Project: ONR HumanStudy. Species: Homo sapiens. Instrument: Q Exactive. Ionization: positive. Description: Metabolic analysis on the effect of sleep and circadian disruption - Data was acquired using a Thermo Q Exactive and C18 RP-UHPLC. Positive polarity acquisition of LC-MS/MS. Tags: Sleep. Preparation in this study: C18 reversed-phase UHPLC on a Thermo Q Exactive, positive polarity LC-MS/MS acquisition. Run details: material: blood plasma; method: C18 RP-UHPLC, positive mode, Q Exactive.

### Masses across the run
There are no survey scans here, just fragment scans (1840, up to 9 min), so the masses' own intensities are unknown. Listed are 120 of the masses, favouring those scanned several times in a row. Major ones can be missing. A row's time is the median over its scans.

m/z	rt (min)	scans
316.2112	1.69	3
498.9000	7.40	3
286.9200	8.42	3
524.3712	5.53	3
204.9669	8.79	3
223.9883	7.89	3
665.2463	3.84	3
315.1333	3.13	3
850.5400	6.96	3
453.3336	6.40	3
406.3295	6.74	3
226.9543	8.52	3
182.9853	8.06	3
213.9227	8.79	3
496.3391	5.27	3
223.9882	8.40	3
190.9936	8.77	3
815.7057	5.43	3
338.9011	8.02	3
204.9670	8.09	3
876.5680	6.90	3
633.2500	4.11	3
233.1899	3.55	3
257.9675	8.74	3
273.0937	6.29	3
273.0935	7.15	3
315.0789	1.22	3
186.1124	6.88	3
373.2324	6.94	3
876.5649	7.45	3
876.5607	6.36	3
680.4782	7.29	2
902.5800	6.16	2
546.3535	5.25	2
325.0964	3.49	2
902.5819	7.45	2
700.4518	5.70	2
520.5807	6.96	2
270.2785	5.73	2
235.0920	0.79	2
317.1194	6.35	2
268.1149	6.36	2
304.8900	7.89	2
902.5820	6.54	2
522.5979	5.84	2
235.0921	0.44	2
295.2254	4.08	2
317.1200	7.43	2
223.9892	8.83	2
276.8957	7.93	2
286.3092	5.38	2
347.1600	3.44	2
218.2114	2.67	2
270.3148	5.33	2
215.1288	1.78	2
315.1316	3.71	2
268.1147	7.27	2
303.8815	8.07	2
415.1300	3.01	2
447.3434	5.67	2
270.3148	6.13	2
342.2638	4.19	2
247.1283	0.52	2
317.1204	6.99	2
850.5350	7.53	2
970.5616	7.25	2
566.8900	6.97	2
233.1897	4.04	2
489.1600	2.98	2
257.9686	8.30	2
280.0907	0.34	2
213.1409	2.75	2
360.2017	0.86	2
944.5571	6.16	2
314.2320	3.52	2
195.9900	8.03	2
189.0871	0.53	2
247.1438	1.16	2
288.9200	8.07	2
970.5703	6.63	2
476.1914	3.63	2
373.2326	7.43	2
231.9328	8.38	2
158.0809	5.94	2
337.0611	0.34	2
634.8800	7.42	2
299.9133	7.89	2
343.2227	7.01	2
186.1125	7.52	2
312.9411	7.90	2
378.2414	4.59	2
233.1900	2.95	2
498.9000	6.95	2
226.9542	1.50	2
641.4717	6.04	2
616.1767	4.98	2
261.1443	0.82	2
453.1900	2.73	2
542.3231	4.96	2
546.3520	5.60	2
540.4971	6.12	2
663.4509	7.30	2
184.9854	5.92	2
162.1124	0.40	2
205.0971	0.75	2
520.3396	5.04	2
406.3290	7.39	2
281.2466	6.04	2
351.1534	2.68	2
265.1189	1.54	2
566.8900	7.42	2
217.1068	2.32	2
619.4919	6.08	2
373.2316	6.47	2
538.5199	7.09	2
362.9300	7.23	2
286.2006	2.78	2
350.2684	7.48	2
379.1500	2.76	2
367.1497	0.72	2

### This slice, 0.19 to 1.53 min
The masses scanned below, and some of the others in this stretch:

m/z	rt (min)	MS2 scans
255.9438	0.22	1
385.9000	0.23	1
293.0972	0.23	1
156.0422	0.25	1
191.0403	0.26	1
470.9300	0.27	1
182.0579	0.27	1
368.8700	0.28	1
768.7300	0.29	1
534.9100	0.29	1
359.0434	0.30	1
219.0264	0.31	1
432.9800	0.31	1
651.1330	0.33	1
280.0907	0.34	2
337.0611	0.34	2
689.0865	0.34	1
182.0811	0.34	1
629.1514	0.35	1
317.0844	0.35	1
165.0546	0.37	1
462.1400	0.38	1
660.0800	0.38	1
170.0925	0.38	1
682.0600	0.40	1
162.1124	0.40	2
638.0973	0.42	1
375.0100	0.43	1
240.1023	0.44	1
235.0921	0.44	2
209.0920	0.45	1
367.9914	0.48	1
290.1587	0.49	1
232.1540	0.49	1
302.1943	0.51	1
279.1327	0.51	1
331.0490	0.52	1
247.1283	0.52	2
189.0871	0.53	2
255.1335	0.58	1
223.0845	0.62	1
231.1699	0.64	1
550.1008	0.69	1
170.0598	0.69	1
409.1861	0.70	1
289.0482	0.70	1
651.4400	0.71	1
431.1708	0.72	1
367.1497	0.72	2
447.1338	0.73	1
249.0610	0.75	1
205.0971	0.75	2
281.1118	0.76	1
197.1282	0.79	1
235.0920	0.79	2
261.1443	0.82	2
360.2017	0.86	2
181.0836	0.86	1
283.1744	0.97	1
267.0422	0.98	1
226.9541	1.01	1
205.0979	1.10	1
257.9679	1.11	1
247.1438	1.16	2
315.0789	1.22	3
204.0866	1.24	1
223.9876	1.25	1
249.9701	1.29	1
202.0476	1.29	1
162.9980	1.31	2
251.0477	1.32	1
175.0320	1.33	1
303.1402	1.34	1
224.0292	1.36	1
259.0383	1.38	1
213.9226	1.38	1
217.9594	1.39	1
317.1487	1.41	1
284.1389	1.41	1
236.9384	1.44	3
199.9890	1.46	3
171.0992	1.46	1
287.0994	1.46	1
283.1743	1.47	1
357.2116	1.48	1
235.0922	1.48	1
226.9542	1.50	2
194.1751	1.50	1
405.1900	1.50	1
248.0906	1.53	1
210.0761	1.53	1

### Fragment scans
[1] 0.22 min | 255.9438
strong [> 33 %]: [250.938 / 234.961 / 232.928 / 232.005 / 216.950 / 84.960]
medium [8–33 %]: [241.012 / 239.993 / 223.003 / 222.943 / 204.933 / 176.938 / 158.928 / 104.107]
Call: Likely inorganic or metal-containing ion. Estimated probability 0.80.

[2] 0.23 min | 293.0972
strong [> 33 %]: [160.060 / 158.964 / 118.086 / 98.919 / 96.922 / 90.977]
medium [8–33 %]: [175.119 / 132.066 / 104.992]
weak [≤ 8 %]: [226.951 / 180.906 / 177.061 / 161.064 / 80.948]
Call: Ion formula probably C10H17N2O8+. Some main peaks are unassigned, so the spectrum may be mixed.

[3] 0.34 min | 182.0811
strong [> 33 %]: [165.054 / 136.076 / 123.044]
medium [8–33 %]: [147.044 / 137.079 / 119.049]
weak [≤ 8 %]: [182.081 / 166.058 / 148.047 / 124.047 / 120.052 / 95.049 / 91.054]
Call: [M+H]+, C9H11NO3, NC(Cc1ccc(O)cc1)C(=O)O, Tyrosine [level 2].
Peak assignments: 91.054 = C7H7+ | 95.049 = C6H7O+ | 119.049 = C8H7O+ | 123.044 = C7H7O2+ | 136.076 = C8H10NO+ | 147.044 = C9H7O2+ | 165.054 = C9H9O3+ | 182.081 = precursor

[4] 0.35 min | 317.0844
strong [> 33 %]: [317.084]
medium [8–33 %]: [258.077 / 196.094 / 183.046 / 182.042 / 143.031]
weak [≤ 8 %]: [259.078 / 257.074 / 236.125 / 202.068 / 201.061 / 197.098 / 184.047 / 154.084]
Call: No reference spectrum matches. No confident formula.

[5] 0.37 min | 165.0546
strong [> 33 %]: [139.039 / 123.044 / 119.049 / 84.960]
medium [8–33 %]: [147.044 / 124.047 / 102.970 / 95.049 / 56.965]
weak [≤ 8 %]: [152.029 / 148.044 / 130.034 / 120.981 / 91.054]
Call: Elutes with scan 3, and together they fit one molecule, C9H11NO3, as [M+H]+ there and [M+H-NH3]+ here. That would make the ion C9H9O3+.
Peak assignments: 91.054 = C7H7+ | 95.049 = C6H7O+ | 119.049 = C8H7O+ | 123.044 = C7H7O2+ | 139.039 = C7H7O3+ | 147.044 = C9H7O2+

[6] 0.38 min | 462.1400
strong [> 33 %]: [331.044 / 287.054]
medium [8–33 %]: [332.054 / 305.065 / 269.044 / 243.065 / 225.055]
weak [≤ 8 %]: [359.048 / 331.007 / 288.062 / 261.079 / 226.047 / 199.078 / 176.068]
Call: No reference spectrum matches. Formula candidates: C22H24NO10+ 0.77. Under C22H24NO10+: assigned ions: 332.054 C19H10NO5+, 331.044 C16H11O8+, 305.065 C15H13O7+, 287.054 C15H11O6+, 269.044 C15H9O5+, 243.065 C14H11O4+, 225.055 C14H9O3+.

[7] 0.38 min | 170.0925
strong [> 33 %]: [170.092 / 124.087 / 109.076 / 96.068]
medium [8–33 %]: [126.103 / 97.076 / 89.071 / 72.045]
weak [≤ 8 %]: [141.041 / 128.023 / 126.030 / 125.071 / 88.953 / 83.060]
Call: [M+H]+ of C7H11N3O2. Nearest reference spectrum 3-methylhistidine, Cn1cncc1CC(N)C(=O)O; the fit is partial, so an isomer is as likely. The isomer 1-Methyl-L-histidine (Cn1cnc(CC(N)C(=O)O)c1) fits about as well.
Peak assignments: 83.060 = C4H7N2+ | 97.076 = C5H9N2+ | 109.076 = C6H9N2+ | 124.087 = C6H10N3+ | 125.071 = C6H9N2O+ | 126.103 = C6H12N3+ | 170.092 = precursor

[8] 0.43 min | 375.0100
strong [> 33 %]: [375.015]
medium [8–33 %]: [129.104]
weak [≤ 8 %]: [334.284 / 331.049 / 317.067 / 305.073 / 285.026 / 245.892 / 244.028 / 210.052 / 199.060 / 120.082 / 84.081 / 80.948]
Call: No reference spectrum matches. No confident formula. Low-mass fragments fit 120.082 C8H10N+, 84.081 C5H10N+.

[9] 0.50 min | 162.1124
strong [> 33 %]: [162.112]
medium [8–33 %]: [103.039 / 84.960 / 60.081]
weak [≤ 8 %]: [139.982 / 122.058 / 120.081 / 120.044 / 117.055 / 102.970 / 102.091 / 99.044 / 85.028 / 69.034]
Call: Composition C7H16NO3+; not identified further. Estimated probability 1.00.
Peak assignments: 60.081 = C3H10N+ | 69.034 = C4H5O+ | 85.028 = C4H5O2+ | 99.044 = C5H7O2+ | 102.091 = C5H12NO+ | 103.039 = C4H7O3+ | 117.055 = C5H9O3+ | 162.112 = precursor

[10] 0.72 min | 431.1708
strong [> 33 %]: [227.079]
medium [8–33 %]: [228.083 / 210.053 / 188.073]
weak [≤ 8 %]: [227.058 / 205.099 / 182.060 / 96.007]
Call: Composition C22H24N4NaO4+; not identified further. Estimated probability 0.98.
Peak assignments: 182.060 = C12H8NO+ | 210.053 = C11H9NNaO2+ | 227.058 = C14H8N2Na+ | 227.079 = C11H12N2NaO2+

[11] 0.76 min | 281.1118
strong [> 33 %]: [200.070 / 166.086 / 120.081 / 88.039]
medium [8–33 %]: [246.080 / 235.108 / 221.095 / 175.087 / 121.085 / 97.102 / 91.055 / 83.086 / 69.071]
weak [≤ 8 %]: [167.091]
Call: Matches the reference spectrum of Asp-Phe. Formula C13H16N2O5, ion [M+H]+, structure c1ccc(CC(N=C(O)C(N)CC(=O)O)C(=O)O)cc1.
Peak assignments: 88.039 = C3H6NO2+ | 91.055 = C7H7+ benzyl/tropylium | 120.081 = C8H10N+ phenylalanine immonium | 166.086 = C9H12NO2+ | 175.087 = C10H11N2O+ | 200.070 = C12H10NO2+ | 235.108 = C12H15N2O3+

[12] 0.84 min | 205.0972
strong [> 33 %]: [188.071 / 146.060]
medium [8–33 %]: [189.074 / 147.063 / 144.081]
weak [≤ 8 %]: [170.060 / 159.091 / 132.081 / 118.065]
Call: [M+H]+, C11H12N2O2, NC(Cc1c[nH]c2ccccc12)C(=O)O, Tryptophan [level 2] Could also be O=C(O)CNCc1c[nH]c2ccccc12.
Peak assignments: 118.065 = C8H8N+ | 132.081 = C9H10N+ | 144.081 = C10H10N+ | 146.060 = C9H8NO+ | 159.091 = C10H11N2+ | 170.060 = C11H8NO+ | 188.071 = C11H10NO2+

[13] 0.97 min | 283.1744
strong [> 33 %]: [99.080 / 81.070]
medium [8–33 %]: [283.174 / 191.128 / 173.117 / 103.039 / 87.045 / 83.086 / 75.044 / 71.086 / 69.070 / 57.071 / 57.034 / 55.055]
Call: Likely formula C12H26O7 ([M+H]+, ion C12H27O7+). Estimated probability 0.99. Likely class: Glycerolipids.
Peak assignments: 55.055 = C4H7+ | 57.034 = C3H5O+ | 57.071 = C4H9+ | 69.070 = C5H9+ | 71.086 = C5H11+ | 75.044 = C3H7O2+ | 81.070 = C6H9+ | 83.086 = C6H11+ | 87.045 = C4H7O2+ | 99.080 = C6H11O+ | 103.039 = C4H7O3+ | 173.117 = C9H17O3+ | 191.128 = C9H19O4+ | 283.174 = precursor
Possible structures for C12H26O7 [M+H]+ (probability): CCC(CO)(COCC(O)CO)COCC(O)CO, p=47% | CCC(CO)(COC(CO)CO)COC(CO)CO (in silico), p=4% | none of these, p=49%

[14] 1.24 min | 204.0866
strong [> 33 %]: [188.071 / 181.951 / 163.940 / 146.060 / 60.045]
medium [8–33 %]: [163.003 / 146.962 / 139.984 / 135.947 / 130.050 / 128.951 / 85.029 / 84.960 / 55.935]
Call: Ion formula probably C8H14NO5+. This spectrum alone may not be enough to confirm it. Some main peaks are unassigned, so the spectrum may be mixed.

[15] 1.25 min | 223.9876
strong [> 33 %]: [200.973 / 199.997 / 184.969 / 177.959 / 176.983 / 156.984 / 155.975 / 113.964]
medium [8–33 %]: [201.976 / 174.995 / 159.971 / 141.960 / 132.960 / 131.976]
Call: Likely inorganic or metal-containing ion. Estimated probability 0.80.

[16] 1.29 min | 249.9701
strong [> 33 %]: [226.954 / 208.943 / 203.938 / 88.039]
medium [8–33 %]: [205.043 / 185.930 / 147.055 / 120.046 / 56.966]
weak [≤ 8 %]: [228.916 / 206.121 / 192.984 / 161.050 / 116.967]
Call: Likely inorganic or metal-containing ion. Estimated probability 0.80.

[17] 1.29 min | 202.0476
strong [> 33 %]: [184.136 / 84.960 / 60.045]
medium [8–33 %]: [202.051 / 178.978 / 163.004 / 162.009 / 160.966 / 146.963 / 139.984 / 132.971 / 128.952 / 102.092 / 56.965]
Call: Composition C9H9NNaO3+; not identified further. Another ion of the same compound would help confirm this. Some main peaks are unassigned, so the spectrum may be mixed.

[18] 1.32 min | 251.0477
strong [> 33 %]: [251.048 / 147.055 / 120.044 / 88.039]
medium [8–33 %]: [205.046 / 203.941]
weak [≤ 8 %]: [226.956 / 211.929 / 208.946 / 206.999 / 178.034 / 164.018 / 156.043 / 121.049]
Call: Ion formula probably C11H11N2O3S+. Estimated probability 0.65.
Peak assignments: 88.039 = C3H6NO2+ | 120.044 = C7H6NO+ | 147.055 = C8H7N2O+ | 251.048 = precursor
Possible structures for C11H10N2O3S [M+H]+ (probability): O=C(O)C1CSC(c2nc3ccccc3o2)N1 (in silico), p=9% | O=C(O)C1CSC2Nc3ccccc3C(=O)N21 (in silico), p=5% | none of these, p=86%

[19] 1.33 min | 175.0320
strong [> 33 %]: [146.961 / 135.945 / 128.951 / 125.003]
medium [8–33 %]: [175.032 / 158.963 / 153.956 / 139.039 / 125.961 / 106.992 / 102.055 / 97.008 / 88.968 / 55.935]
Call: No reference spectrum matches. No confident formula.

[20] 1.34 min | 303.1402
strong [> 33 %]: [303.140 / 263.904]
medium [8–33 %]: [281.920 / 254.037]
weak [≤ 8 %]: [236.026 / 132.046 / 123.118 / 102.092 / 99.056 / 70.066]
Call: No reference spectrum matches. No confident formula. Low-mass fragments fit 102.092 C5H12NO+, 99.056 C4H7N2O+, 70.066 C4H8N+.

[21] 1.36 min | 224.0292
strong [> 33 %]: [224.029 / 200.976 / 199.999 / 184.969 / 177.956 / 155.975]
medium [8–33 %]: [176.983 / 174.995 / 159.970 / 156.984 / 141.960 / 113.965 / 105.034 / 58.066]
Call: Likely inorganic or metal-containing ion. Estimated probability 0.80.

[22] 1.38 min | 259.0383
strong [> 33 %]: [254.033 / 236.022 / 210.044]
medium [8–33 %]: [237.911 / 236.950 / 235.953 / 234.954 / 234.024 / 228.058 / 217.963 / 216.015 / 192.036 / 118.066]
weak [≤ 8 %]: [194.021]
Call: Probably not a sample metabolite as such: iron adduct ion, FeC11H16O2Na+. Estimated probability 0.80.

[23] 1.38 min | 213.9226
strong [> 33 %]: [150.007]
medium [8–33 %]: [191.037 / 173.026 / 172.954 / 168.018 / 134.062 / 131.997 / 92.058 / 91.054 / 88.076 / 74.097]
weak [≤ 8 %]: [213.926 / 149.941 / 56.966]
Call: Likely inorganic or metal-containing ion. A better scan would help confirm this. Estimated probability 0.78.

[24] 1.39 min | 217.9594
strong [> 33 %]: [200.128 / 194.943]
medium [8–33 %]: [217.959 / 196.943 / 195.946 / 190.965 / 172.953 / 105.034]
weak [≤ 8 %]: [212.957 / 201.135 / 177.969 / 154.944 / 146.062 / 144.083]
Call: Likely inorganic or metal-containing ion. Estimated probability 0.80.

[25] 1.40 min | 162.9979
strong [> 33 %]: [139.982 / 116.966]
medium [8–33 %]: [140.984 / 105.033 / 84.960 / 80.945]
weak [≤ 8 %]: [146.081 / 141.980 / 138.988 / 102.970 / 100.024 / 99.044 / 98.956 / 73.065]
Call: Likely inorganic or metal-containing ion. A better scan would help confirm this. Estimated probability 0.78.

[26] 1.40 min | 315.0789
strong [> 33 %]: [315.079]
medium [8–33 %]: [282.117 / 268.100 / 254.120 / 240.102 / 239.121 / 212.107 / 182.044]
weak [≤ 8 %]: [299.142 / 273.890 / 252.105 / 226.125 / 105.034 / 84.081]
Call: Ion formula probably C10H16N2NaO8+. A better scan would help confirm this.

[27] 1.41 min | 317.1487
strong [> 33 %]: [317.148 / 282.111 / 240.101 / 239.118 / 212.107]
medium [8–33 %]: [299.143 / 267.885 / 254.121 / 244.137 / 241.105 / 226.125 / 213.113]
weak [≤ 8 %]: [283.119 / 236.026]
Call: Ion formula probably C17H21N2O4+. Estimated probability 0.66.
Peak assignments: 212.107 = C14H14NO+ | 239.118 = C15H15N2O+ | 240.101 = C15H14NO2+ | 282.111 = C17H16NO3+ | 317.148 = precursor

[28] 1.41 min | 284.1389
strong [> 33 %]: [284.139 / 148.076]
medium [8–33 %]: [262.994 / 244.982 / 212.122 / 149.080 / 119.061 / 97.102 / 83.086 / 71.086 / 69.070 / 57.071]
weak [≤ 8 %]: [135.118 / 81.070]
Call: Composition C16H18N3O2+; not identified further. A better scan would help confirm this. Estimated probability 0.96.
Peak assignments: 57.071 = C4H9+ | 69.070 = C5H9+ | 71.086 = C5H11+ | 81.070 = C6H9+ | 83.086 = C6H11+ | 97.102 = C7H13+ | 148.076 = C9H10NO+ | 284.139 = precursor

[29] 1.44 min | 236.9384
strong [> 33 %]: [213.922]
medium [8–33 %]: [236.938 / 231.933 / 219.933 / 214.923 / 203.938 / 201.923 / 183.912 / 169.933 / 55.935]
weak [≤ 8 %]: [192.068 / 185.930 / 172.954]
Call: Likely inorganic or metal-containing ion. Estimated probability 0.80.

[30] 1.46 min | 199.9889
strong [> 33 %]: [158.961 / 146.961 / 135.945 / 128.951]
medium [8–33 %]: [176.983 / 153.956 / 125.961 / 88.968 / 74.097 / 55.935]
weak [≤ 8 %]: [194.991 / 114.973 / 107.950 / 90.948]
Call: Likely inorganic or metal-containing ion. Estimated probability 0.80.

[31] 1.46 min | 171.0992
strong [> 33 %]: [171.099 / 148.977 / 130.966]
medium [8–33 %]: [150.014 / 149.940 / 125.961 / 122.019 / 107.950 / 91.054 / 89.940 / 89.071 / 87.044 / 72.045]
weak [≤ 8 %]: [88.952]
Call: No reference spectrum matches. No confident formula.

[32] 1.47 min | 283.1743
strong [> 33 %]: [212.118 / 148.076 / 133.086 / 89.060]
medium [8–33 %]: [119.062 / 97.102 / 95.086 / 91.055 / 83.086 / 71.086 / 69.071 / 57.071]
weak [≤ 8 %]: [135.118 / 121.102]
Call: [M+H]+ of C12H26O7, probably Hexaethylene glycol, OCCOCCOCCOCCOCCOCCO. A better scan would help confirm this. Estimated probability 0.78.
Peak assignments: 57.071 = C4H9+ | 69.071 = C5H9+ | 71.086 = C5H11+ | 83.086 = C6H11+ | 89.060 = C4H9O2+ from *CCOCCO | 91.055 = C7H7+ | 95.086 = C7H11+ | 97.102 = C7H13+ | 121.102 = C9H13+ | 133.086 = C6H13O3+ from *CCOCCOCCO
Possible structures for C12H26O7 [M+H]+ (probability): Hexaethylene glycol, OCCOCCOCCOCCOCCOCCO, p=78% | none of these, p=22%

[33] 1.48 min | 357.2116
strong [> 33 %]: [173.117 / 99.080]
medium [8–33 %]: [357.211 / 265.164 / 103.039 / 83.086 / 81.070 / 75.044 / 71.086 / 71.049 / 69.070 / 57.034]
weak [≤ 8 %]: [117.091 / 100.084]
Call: [M+H]+ of C15H32O9; best candidate, uncertain: CCC(COCC(O)CO)(COCC(O)CO)COCC(O)CO. Estimated probability 0.54.
Peak assignments: 57.034 = C3H5O+ | 69.070 = C5H9+ | 71.049 = C4H7O+ | 71.086 = C5H11+ | 75.044 = C3H7O2+ | 81.070 = C6H9+ | 83.086 = C6H11+ | 99.080 = C6H11O+ | 103.039 = C4H7O3+ | 117.091 = C6H13O2+ | 173.117 = C9H17O3+ | 265.164 = C12H25O6+ | 357.211 = precursor
Possible structures for C15H32O9 [M+H]+ (probability): CCC(COCC(O)CO)(COCC(O)CO)COCC(O)CO, p=54% | 3-[5,6-bis(2,3-dihydroxypropoxy)hexoxy]propane-1,2-diol, OCC(O)COCCCCC(COCC(O)CO)OCC(O)CO, p=4% | CCC(COC(CO)CO)(COC(CO)CO)COC(CO)CO (in silico), p=4% | none of these, p=38%

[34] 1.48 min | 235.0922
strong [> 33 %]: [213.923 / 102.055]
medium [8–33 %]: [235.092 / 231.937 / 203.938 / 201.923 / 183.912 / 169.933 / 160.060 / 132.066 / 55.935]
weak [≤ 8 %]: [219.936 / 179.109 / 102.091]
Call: Composition C8H15N2O6+; not identified further. Some main peaks are unassigned, so the spectrum may be mixed.

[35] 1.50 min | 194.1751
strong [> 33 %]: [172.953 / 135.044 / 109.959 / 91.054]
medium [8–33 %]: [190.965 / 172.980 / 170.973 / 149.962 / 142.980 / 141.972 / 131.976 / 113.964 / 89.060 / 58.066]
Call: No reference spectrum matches. No confident formula.

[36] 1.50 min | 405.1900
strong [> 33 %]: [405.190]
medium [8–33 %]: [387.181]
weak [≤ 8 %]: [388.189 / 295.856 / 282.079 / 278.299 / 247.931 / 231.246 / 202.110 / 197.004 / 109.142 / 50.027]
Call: Ion formula probably C22H29O7+. Estimated probability 0.72.
Peak assignments: 387.181 = C22H27O6+ | 388.189 = C22H28O6+• | 405.190 = precursor
Possible structures for C22H28O7 [M+H]+ (probability): COc1cccc(OC)c1C(O)c1c(OC)cc(C(=O)O)c(C(C)(C)C)c1OC, p=11% | none of these, p=89%

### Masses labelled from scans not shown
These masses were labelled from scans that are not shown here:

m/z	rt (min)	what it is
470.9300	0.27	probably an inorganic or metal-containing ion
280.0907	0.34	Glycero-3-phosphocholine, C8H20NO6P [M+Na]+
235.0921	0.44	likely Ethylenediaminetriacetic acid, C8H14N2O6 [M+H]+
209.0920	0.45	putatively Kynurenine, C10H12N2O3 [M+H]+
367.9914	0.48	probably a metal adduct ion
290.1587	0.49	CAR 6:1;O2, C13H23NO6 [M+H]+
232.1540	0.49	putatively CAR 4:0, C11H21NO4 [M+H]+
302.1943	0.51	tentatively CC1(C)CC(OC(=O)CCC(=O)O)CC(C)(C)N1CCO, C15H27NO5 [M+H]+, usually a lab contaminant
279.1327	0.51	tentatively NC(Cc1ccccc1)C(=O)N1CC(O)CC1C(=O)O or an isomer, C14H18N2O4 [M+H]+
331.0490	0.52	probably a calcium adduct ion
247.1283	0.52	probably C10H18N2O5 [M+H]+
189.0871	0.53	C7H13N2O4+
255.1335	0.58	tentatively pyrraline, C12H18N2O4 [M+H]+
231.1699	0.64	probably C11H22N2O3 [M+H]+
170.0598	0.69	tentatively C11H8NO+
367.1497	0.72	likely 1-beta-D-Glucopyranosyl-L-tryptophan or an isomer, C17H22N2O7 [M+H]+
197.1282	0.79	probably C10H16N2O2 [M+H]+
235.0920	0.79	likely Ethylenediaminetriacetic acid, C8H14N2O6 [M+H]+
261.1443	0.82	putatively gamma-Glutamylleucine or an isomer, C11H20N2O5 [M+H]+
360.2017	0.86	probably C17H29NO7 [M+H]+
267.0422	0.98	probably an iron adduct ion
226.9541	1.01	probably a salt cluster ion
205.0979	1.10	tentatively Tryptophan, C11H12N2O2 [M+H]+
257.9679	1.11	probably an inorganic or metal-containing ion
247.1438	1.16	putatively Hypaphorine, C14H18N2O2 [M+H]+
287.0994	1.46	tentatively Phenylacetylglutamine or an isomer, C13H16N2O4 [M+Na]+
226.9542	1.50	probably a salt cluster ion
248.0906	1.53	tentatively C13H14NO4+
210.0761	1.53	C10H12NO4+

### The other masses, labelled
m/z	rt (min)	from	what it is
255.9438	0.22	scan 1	probably an inorganic or metal-containing ion
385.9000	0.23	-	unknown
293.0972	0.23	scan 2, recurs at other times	tentatively C10H17N2O8+ (the spectrum may be mixed) (perhaps background, or a peak's tail)
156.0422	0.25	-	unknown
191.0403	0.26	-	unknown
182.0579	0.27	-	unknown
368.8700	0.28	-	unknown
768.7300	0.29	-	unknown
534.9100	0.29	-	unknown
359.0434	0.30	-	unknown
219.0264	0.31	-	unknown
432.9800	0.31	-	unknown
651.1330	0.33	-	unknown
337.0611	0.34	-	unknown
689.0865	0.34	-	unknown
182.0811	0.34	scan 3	putatively Tyrosine, C9H11NO3 [M+H]+
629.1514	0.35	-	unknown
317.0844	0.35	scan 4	unknown
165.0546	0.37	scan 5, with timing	probably [M+H-NH3]+ of the molecule that gives 182.0811 (putatively Tyrosine)
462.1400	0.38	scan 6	unknown
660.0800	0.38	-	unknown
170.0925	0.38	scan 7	tentatively 3-methylhistidine or an isomer, C7H11N3O2 [M+H]+
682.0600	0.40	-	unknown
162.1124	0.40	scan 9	C7H16NO3+
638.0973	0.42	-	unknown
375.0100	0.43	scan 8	unknown
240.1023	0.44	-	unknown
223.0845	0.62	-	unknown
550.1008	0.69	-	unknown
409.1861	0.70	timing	probably [2M+H]+ of the molecule that gives 205.0971 (putatively Tryptophan or an isomer)
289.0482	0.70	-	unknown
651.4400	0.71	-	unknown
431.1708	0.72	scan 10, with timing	probably [2M+Na]+ of the molecule that gives 205.0971 (putatively Tryptophan or an isomer)
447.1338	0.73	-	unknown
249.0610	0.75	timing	probably [M+2Na-H]+ of the molecule that gives 205.0971 (putatively Tryptophan or an isomer)
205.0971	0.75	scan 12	putatively Tryptophan or an isomer, C11H12N2O2 [M+H]+
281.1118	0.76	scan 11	putatively Asp-Phe, C13H16N2O5 [M+H]+
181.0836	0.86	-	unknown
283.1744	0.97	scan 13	probably C12H26O7 [M+H]+
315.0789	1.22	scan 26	tentatively C10H16N2NaO8+
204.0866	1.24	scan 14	tentatively C8H14NO5+ (the spectrum may be mixed)
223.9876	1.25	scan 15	probably an inorganic or metal-containing ion
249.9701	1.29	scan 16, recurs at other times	probably an inorganic or metal-containing ion (perhaps background, or a peak's tail)
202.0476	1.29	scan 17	probably C9H9NNaO3+ (the spectrum may be mixed)
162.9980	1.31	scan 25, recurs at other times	probably an inorganic or metal-containing ion (perhaps background, or a peak's tail)
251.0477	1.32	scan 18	tentatively C11H11N2O3S+
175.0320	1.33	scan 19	unknown
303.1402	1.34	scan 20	unknown
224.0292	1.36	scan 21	probably an inorganic or metal-containing ion
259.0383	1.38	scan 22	probably an iron adduct ion
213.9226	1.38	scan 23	probably an inorganic or metal-containing ion
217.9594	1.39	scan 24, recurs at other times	probably an inorganic or metal-containing ion (perhaps background, or a peak's tail)
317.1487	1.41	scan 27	tentatively C17H21N2O4+
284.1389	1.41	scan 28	probably C16H18N3O2+
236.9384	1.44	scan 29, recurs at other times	probably an inorganic or metal-containing ion (perhaps background, or a peak's tail)
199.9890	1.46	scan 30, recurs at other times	probably an inorganic or metal-containing ion (perhaps background, or a peak's tail)
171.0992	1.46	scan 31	unknown
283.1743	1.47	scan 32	likely Hexaethylene glycol, C12H26O7 [M+H]+, usually a lab contaminant
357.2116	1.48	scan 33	tentatively CCC(COCC(O)CO)(COCC(O)CO)COCC(O)CO, C15H32O9 [M+H]+, usually a lab contaminant
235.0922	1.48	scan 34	probably C8H15N2O6+ (the spectrum may be mixed)
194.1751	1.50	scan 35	unknown
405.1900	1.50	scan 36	tentatively C22H29O7+

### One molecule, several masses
- At 0.34 min, 2 masses probably come from one molecule, putatively Tyrosine (C9H11NO3): 182.0811 [M+H]+ and 165.0546 [M+H-NH3]+.
- At 0.75 min, 4 masses probably come from one molecule, putatively Tryptophan or an isomer (C11H12N2O2): 205.0971 [M+H]+, 249.0610 [M+2Na-H]+, 409.1861 [2M+H]+ and 431.1708 [2M+Na]+.